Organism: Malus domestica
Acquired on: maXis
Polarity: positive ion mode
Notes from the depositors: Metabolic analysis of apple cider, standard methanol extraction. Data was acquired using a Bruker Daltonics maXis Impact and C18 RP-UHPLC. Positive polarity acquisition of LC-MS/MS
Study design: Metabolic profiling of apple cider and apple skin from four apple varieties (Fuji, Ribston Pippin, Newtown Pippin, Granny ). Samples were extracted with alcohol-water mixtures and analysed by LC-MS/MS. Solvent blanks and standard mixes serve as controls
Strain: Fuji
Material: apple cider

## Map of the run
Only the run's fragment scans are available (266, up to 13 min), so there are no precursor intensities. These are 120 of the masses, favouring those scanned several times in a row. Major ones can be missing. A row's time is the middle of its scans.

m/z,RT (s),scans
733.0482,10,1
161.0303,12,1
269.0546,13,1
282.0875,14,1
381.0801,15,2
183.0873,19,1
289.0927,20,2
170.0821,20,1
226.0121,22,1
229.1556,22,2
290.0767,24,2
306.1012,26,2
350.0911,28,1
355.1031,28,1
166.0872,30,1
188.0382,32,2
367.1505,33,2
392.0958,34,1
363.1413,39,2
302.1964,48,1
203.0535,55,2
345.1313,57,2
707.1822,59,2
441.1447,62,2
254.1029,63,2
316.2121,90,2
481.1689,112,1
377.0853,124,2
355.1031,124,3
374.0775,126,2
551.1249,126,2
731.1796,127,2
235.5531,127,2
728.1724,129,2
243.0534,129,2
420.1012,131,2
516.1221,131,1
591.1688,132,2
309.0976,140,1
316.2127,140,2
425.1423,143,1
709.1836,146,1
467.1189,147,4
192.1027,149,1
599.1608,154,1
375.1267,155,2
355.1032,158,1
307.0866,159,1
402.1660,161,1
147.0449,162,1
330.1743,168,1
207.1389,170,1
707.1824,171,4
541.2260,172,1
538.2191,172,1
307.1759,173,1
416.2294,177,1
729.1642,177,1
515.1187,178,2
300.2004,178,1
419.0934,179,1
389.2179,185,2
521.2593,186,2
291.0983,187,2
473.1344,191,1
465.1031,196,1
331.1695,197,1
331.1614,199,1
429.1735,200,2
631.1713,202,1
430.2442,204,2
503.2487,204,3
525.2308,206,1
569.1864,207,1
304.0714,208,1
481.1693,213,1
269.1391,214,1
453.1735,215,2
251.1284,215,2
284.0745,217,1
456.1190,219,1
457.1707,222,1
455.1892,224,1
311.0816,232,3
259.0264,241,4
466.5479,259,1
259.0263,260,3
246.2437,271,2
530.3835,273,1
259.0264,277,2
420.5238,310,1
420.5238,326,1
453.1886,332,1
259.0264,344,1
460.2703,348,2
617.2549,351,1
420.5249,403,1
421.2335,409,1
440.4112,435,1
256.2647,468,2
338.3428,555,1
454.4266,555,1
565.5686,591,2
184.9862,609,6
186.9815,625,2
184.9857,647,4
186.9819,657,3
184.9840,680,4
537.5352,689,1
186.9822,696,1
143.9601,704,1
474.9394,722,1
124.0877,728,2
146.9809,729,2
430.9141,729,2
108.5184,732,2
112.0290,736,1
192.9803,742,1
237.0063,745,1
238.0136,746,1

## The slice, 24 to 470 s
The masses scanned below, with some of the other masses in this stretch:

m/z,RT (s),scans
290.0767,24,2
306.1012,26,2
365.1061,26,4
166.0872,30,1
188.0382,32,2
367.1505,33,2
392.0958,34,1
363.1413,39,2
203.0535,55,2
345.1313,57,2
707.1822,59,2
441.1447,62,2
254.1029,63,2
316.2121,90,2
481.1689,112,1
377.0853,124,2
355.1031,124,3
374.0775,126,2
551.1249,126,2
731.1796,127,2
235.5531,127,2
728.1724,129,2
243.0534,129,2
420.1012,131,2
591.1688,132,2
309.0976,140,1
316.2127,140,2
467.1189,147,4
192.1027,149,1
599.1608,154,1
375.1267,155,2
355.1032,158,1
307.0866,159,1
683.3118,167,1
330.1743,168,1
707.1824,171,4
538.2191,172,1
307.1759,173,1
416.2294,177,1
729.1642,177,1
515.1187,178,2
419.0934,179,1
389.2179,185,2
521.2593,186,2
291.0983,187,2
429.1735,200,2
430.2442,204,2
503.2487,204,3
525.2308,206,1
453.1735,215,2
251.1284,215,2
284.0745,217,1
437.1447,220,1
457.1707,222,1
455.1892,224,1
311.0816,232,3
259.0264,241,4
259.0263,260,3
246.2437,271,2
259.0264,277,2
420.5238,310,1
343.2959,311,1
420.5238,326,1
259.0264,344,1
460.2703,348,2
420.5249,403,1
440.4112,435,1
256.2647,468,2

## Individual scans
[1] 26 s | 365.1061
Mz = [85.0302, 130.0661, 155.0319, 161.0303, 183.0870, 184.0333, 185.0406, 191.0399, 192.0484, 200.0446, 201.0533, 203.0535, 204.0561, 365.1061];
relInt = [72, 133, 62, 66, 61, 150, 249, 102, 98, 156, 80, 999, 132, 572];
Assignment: Fragments: 203.0535 C6H12NaO6+, 183.0870 C6H15O6+, 155.0319 C5H8NaO4+. Composition C12H22NaO11+; not identified further. (p = 0.98)

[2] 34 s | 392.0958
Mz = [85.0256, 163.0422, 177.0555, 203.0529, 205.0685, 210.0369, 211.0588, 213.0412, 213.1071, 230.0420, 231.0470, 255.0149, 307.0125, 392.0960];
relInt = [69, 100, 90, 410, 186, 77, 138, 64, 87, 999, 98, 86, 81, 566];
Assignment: Ion C16H19NNaO9+, likely [M+Na]+ of C16H19NO9; structure open. (p = 0.93).
Possible structures for C16H19NO9 [M+Na]+ (probability): O=C(O)CC1(OC2OC(CO)C(O)C(O)C2O)C(=O)Nc2ccccc21: 0.15; none of these: 0.85

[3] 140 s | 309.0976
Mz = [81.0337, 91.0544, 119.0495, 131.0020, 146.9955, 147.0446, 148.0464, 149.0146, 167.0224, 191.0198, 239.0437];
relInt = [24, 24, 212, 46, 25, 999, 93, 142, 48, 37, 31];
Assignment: Fragments: 147.0446 C9H7O2+, 119.0495 C8H7O+. Best ion formula, uncertain: C15H17O7+. (p = 0.78) Likely class: Cinnamic acids and derivatives.

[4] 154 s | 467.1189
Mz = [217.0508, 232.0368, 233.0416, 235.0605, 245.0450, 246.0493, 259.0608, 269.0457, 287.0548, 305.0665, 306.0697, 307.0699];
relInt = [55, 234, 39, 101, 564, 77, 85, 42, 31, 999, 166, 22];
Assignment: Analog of khelloside (COc1c2ccoc2cc2oc(COC3OC(CO)C(O)C(O)C3O)cc(=O)c12); mass difference +58.0055, +C2H2O2. Formula C21H22O12, [M+H]+. The formula is firmer than the structure.

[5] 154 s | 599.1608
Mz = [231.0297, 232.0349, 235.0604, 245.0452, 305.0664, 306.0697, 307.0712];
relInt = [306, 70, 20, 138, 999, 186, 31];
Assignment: Composition C26H31O16+; not identified further. (p = 0.98)

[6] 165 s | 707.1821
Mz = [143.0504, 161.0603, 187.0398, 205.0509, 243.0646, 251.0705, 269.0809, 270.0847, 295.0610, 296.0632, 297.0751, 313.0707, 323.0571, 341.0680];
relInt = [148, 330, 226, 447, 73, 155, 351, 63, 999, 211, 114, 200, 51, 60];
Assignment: Fragment formulas: 295.0610 C17H11O5+, 205.0509 C11H9O4+. Best ion formula, uncertain: C32H35O18+. (p = 0.72)

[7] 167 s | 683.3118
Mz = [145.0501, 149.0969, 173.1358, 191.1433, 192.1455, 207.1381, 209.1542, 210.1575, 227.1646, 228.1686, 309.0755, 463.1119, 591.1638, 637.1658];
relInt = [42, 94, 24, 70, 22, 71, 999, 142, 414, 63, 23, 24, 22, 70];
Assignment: Peaks explained: 227.1646 C13H23O3+, 209.1542 C13H21O2+, 207.1381 C13H19O2+, 149.0969 C10H13O+. Ion C30H51O17+, likely [M+H]+ of C30H50O17; structure open. (p = 0.97)

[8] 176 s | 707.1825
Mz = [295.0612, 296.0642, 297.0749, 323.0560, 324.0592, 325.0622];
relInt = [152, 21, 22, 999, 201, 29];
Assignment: Best ion formula, uncertain: C32H35O18+. (p = 0.80)

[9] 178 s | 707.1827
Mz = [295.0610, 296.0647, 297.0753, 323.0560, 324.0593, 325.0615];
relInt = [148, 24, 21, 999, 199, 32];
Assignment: Best ion formula, uncertain: C32H35O18+. (p = 0.80)

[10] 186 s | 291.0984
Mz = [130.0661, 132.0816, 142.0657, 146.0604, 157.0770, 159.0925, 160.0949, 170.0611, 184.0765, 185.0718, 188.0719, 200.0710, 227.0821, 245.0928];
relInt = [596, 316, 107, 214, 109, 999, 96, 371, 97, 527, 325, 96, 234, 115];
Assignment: [M+H]+ of C14H14N2O5; best candidate, uncertain: Malonyltryptophan, O=C(O)CC(=O)NC(Cc1c[nH]c2ccccc12)C(=O)O. (p = 0.66). Likely class: Carboxylic acids and derivatives.
Possible structures for C14H14N2O5 [M+H]+ (probability): Malonyltryptophan, O=C(O)CC(=O)NC(Cc1c[nH]c2ccccc12)C(=O)O: 0.66; none of these: 0.34

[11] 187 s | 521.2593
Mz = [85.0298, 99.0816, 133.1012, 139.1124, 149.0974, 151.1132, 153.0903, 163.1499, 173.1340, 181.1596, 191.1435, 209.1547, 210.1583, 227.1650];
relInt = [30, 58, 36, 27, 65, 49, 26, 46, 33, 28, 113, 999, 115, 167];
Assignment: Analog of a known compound (CC(=O)CCC1=C(C)C(OC2OC(CO)C(O)C(O)C2O)C(O)CC1(C)C); mass difference +132.0423, +C5H8O4. So [M+H]+ of C24H40O12. Treat the relationship as a lead only.

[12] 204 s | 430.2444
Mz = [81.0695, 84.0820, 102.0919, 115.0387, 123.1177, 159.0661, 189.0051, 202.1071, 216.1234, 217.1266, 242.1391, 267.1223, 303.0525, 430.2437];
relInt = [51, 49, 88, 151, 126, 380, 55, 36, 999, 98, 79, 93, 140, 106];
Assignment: Fragment formulas: 216.1234 C10H18NO4+, 159.0661 C7H11O4+, 115.0387 C5H7O3+. Likely COC(=O)CCC(=O)OCCN1C(C)(C)CC(OC(=O)CCC(=O)OC)CC1(C)C (C21H35NO8, [M+H]+). (p = 0.77). Likely class: Carboxylic acids and derivatives.
Possible structures for C21H35NO8 [M+H]+ (probability): COC(=O)CCC(=O)OCCN1C(C)(C)CC(OC(=O)CCC(=O)OC)CC1(C)C: 0.77; none of these: 0.23

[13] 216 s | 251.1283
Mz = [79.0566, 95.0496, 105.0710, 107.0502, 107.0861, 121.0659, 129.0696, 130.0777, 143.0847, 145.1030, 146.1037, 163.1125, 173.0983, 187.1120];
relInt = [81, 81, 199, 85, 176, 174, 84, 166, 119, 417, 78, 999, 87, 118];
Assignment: Fragment formulas: 187.1120 C13H15O+, 163.1125 C11H15O+, 145.1030 C11H13+, 121.0659 C8H9O+, 107.0861 C8H11+, 105.0710 C8H9+. Ion C14H19O4+, likely [M+H]+ of C14H18O4; structure open. (p = 0.72)

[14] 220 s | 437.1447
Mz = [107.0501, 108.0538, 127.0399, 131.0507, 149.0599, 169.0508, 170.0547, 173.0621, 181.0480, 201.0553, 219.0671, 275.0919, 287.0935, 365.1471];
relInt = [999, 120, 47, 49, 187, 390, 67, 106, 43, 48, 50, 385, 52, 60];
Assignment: Neutral losses: C6H10O5 (an anhydrohexose) to 275.0919. Diagnostic: 107.0501 hydroxybenzyl. [M+H]+ of Phloridzin (C21H24O10); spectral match. O=C(CCc1ccc(O)cc1)c1c(O)cc(O)cc1OC1OC(CO)C(O)C(O)C1O Ambiguous: Trilobatin (O=C(CCc1ccc(O)cc1)c1c(O)cc(OC2OC(CO)C(O)C(O)C2O)cc1O) fits too. Compound class: Phenylpropanoids and polyketides / Flavonoids.

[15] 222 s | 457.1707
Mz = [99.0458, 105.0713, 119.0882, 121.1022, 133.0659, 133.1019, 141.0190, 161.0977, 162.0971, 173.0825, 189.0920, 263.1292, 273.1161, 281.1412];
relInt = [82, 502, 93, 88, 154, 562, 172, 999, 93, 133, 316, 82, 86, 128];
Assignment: Composition C21H29O11+; not identified further. (p = 0.96)

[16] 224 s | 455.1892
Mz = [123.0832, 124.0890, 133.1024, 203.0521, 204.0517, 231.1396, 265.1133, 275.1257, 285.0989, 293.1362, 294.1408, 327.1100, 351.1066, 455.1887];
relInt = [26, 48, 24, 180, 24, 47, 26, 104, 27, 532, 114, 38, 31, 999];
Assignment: Ion C20H32NaO10+, likely [M+Na]+ of C20H32O10; structure open. (p = 0.90)

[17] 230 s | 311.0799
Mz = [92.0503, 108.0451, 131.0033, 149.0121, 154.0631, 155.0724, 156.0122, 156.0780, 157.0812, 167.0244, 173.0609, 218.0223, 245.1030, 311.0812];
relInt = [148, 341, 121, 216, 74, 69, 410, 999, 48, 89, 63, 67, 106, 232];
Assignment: Likely Sulfadimethoxine, COc1cc(NS(=O)(=O)c2ccc(N)cc2)nc(OC)n1 (C12H14N4O4S, [M+H]+). (p = 0.77). Likely class: Benzene and substituted derivatives.
Possible structures for C12H14N4O4S [M+H]+ (probability): Sulfadimethoxine, COc1cc(NS(=O)(=O)c2ccc(N)cc2)nc(OC)n1: 0.77; sulphamoprine, COc1cc(OC)nc(NS(=O)(=O)c2ccc(N)cc2)n1: 0.09; Sulfadoxine, COc1ncnc(NS(=O)(=O)c2ccc(N)cc2)c1OC: 0.05; none of these: 0.09

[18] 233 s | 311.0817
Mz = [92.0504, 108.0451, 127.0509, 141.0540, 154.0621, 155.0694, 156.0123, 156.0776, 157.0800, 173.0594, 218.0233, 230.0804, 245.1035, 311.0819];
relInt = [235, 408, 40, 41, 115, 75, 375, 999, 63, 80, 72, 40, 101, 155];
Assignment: Likely Sulfadimethoxine, COc1cc(NS(=O)(=O)c2ccc(N)cc2)nc(OC)n1 (C12H14N4O4S, [M+H]+). (p = 0.79). Likely class: Benzene and substituted derivatives.
Possible structures for C12H14N4O4S [M+H]+ (probability): Sulfadimethoxine, COc1cc(NS(=O)(=O)c2ccc(N)cc2)nc(OC)n1: 0.79; sulphamoprine, COc1cc(OC)nc(NS(=O)(=O)c2ccc(N)cc2)n1: 0.09; Sulfadoxine, COc1ncnc(NS(=O)(=O)c2ccc(N)cc2)c1OC: 0.05; none of these: 0.07

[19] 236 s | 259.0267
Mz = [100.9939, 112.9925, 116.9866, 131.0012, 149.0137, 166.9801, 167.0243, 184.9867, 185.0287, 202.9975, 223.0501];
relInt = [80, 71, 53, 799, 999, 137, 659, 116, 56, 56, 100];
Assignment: Likely metal adduct ion. (p = 0.82)

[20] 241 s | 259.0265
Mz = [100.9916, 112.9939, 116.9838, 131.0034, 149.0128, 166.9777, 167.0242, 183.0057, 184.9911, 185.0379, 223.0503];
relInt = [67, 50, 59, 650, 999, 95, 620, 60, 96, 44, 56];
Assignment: Likely metal adduct ion. (p = 0.82)

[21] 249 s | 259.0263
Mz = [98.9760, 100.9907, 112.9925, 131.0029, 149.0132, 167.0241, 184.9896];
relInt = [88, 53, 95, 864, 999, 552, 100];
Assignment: Likely metal adduct ion. (p = 0.82)

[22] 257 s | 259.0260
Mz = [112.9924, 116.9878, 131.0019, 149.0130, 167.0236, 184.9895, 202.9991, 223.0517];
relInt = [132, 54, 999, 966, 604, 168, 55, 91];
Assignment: Likely metal adduct ion. (p = 0.82)

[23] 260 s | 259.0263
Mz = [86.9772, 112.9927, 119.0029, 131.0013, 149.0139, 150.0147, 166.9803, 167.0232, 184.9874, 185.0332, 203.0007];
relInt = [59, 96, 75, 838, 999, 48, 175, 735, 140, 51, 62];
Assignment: Likely metal adduct ion. (p = 0.82)

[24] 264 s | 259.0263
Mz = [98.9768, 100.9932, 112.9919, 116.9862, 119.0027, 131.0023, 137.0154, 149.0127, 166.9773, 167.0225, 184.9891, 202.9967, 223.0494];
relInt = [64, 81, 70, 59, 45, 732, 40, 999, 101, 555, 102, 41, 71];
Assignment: Likely metal adduct ion. (p = 0.82)

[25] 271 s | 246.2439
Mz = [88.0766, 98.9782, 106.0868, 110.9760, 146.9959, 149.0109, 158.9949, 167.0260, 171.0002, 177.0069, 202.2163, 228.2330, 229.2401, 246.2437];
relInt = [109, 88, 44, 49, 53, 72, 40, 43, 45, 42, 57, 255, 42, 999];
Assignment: Composition C14H32NO2+; not identified further.

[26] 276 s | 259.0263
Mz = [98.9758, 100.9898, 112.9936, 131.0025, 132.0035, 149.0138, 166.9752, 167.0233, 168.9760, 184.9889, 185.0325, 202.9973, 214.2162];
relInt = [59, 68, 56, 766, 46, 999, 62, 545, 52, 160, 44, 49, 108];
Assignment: Likely metal adduct ion. (p = 0.82)

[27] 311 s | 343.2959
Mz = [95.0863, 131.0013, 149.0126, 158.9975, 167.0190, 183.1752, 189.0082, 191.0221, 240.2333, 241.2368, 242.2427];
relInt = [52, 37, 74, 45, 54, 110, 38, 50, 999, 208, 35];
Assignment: Assigned product ions: 240.2333 C15H30NO+, 183.1752 C12H23O+, 95.0863 C7H11+. Composition C19H39N2O3+; not identified further. (p = 1.00) Likely class: Carboxylic acids and derivatives.

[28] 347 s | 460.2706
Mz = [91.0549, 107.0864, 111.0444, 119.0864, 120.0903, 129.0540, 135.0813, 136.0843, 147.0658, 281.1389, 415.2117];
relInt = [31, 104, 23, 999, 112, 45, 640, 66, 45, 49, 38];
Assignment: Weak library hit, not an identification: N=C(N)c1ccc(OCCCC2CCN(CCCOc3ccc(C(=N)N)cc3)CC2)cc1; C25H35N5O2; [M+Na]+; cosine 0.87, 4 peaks. Fragments with one fitting formula: 119.0864 C9H11+, 107.0864 C8H11+.

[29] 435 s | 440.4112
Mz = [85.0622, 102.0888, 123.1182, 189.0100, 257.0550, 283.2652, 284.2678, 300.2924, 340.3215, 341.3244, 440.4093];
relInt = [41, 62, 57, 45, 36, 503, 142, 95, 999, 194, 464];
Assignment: Assigned ions: 340.3215 C21H42NO2+, 300.2924 C18H38NO2+, 283.2652 C18H35O2+, 123.1182 C9H15+. Ion C27H54NO3+, likely [M+H]+ of C27H53NO3; structure open. (p = 0.97). Likely class: Fatty Acyls.
Possible structures for C27H53NO3 [M+H]+ (probability): CCCCCCCCCCCCCCCC(=O)OCCN1C(C)(C)CC(O)CC1(C)C (in silico): 0.21; none of these: 0.79

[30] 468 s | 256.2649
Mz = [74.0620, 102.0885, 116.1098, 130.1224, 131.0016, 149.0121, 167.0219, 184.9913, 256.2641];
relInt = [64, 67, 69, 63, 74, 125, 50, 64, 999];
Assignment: Composition C16H34NO+; not identified further. A better scan would help confirm this.

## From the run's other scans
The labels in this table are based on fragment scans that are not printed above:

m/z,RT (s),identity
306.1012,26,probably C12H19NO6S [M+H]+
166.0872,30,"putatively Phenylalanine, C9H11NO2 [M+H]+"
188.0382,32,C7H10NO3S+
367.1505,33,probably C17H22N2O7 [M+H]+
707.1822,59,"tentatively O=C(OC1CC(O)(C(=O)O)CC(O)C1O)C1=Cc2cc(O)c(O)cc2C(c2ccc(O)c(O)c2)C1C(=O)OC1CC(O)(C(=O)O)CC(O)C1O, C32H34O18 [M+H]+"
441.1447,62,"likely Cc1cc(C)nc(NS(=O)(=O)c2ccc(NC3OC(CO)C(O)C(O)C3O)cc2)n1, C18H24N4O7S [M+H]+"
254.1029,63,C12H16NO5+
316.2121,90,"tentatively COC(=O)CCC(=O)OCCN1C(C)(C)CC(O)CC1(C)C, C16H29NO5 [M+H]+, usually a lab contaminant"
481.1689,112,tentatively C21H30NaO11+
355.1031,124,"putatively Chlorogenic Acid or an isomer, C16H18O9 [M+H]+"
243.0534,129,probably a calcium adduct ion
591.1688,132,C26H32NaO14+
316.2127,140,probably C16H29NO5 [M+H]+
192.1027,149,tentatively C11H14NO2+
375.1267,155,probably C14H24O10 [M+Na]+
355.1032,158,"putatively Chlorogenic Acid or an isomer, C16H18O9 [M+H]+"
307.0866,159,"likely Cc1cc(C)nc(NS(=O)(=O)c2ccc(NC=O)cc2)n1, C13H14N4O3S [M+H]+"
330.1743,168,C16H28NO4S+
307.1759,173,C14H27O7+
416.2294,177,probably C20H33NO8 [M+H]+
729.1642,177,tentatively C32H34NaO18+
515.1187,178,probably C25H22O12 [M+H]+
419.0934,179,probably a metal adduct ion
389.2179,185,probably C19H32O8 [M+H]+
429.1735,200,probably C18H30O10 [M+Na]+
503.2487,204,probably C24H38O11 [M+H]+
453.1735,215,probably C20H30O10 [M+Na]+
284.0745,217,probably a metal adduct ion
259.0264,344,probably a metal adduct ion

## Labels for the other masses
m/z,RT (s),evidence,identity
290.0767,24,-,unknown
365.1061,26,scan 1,C12H22NaO11+
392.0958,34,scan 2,probably C16H19NO9 [M+Na]+
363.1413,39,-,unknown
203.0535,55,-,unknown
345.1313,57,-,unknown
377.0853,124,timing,probably [M+Na]+ of the molecule that gives 355.1031 (putatively Chlorogenic Acid or an isomer)
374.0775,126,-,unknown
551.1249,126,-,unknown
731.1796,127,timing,probably [2M+Na]+ of the molecule that gives 355.1031 (putatively Chlorogenic Acid or an isomer)
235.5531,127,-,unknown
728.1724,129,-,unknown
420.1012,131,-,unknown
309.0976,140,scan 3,tentatively C15H17O7+
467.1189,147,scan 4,probably C21H22O12 [M+H]+
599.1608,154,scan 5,C26H31O16+
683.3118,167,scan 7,probably C30H50O17 [M+H]+
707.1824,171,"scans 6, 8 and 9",tentatively C32H35O18+
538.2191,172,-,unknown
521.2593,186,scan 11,probably C24H40O12 [M+H]+
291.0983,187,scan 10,"tentatively Malonyltryptophan, C14H14N2O5 [M+H]+"
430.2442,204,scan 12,"likely COC(=O)CCC(=O)OCCN1C(C)(C)CC(OC(=O)CCC(=O)OC)CC1(C)C, C21H35NO8 [M+H]+, usually a lab contaminant"
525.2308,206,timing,probably [M+Na]+ of the molecule that gives 503.2487 (C24H38O11)
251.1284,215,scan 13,probably C14H18O4 [M+H]+
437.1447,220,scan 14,"putatively Phloridzin or an isomer, C21H24O10 [M+H]+"
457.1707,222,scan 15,C21H29O11+
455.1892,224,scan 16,probably C20H32O10 [M+Na]+
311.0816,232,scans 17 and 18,"likely Sulfadimethoxine, C12H14N4O4S [M+H]+, often an added standard"
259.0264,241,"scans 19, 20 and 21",probably a metal adduct ion
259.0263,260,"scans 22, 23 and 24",probably a metal adduct ion
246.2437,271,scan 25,probably C14H32NO2+
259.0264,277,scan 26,probably a metal adduct ion
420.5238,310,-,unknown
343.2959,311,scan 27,C19H39N2O3+
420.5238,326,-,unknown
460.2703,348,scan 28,unknown
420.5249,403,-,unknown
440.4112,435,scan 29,probably C27H53NO3 [M+H]+
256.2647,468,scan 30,probably C16H34NO+

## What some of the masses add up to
- At 124 s, 3 masses probably come from one molecule, putatively Chlorogenic Acid or an isomer (C16H18O9): 355.1031 [M+H]+, 377.0853 [M+Na]+ and 731.1796 [2M+Na]+.
- At 204 s, 2 masses probably come from one molecule, C24H38O11: 503.2487 [M+H]+ and 525.2308 [M+Na]+.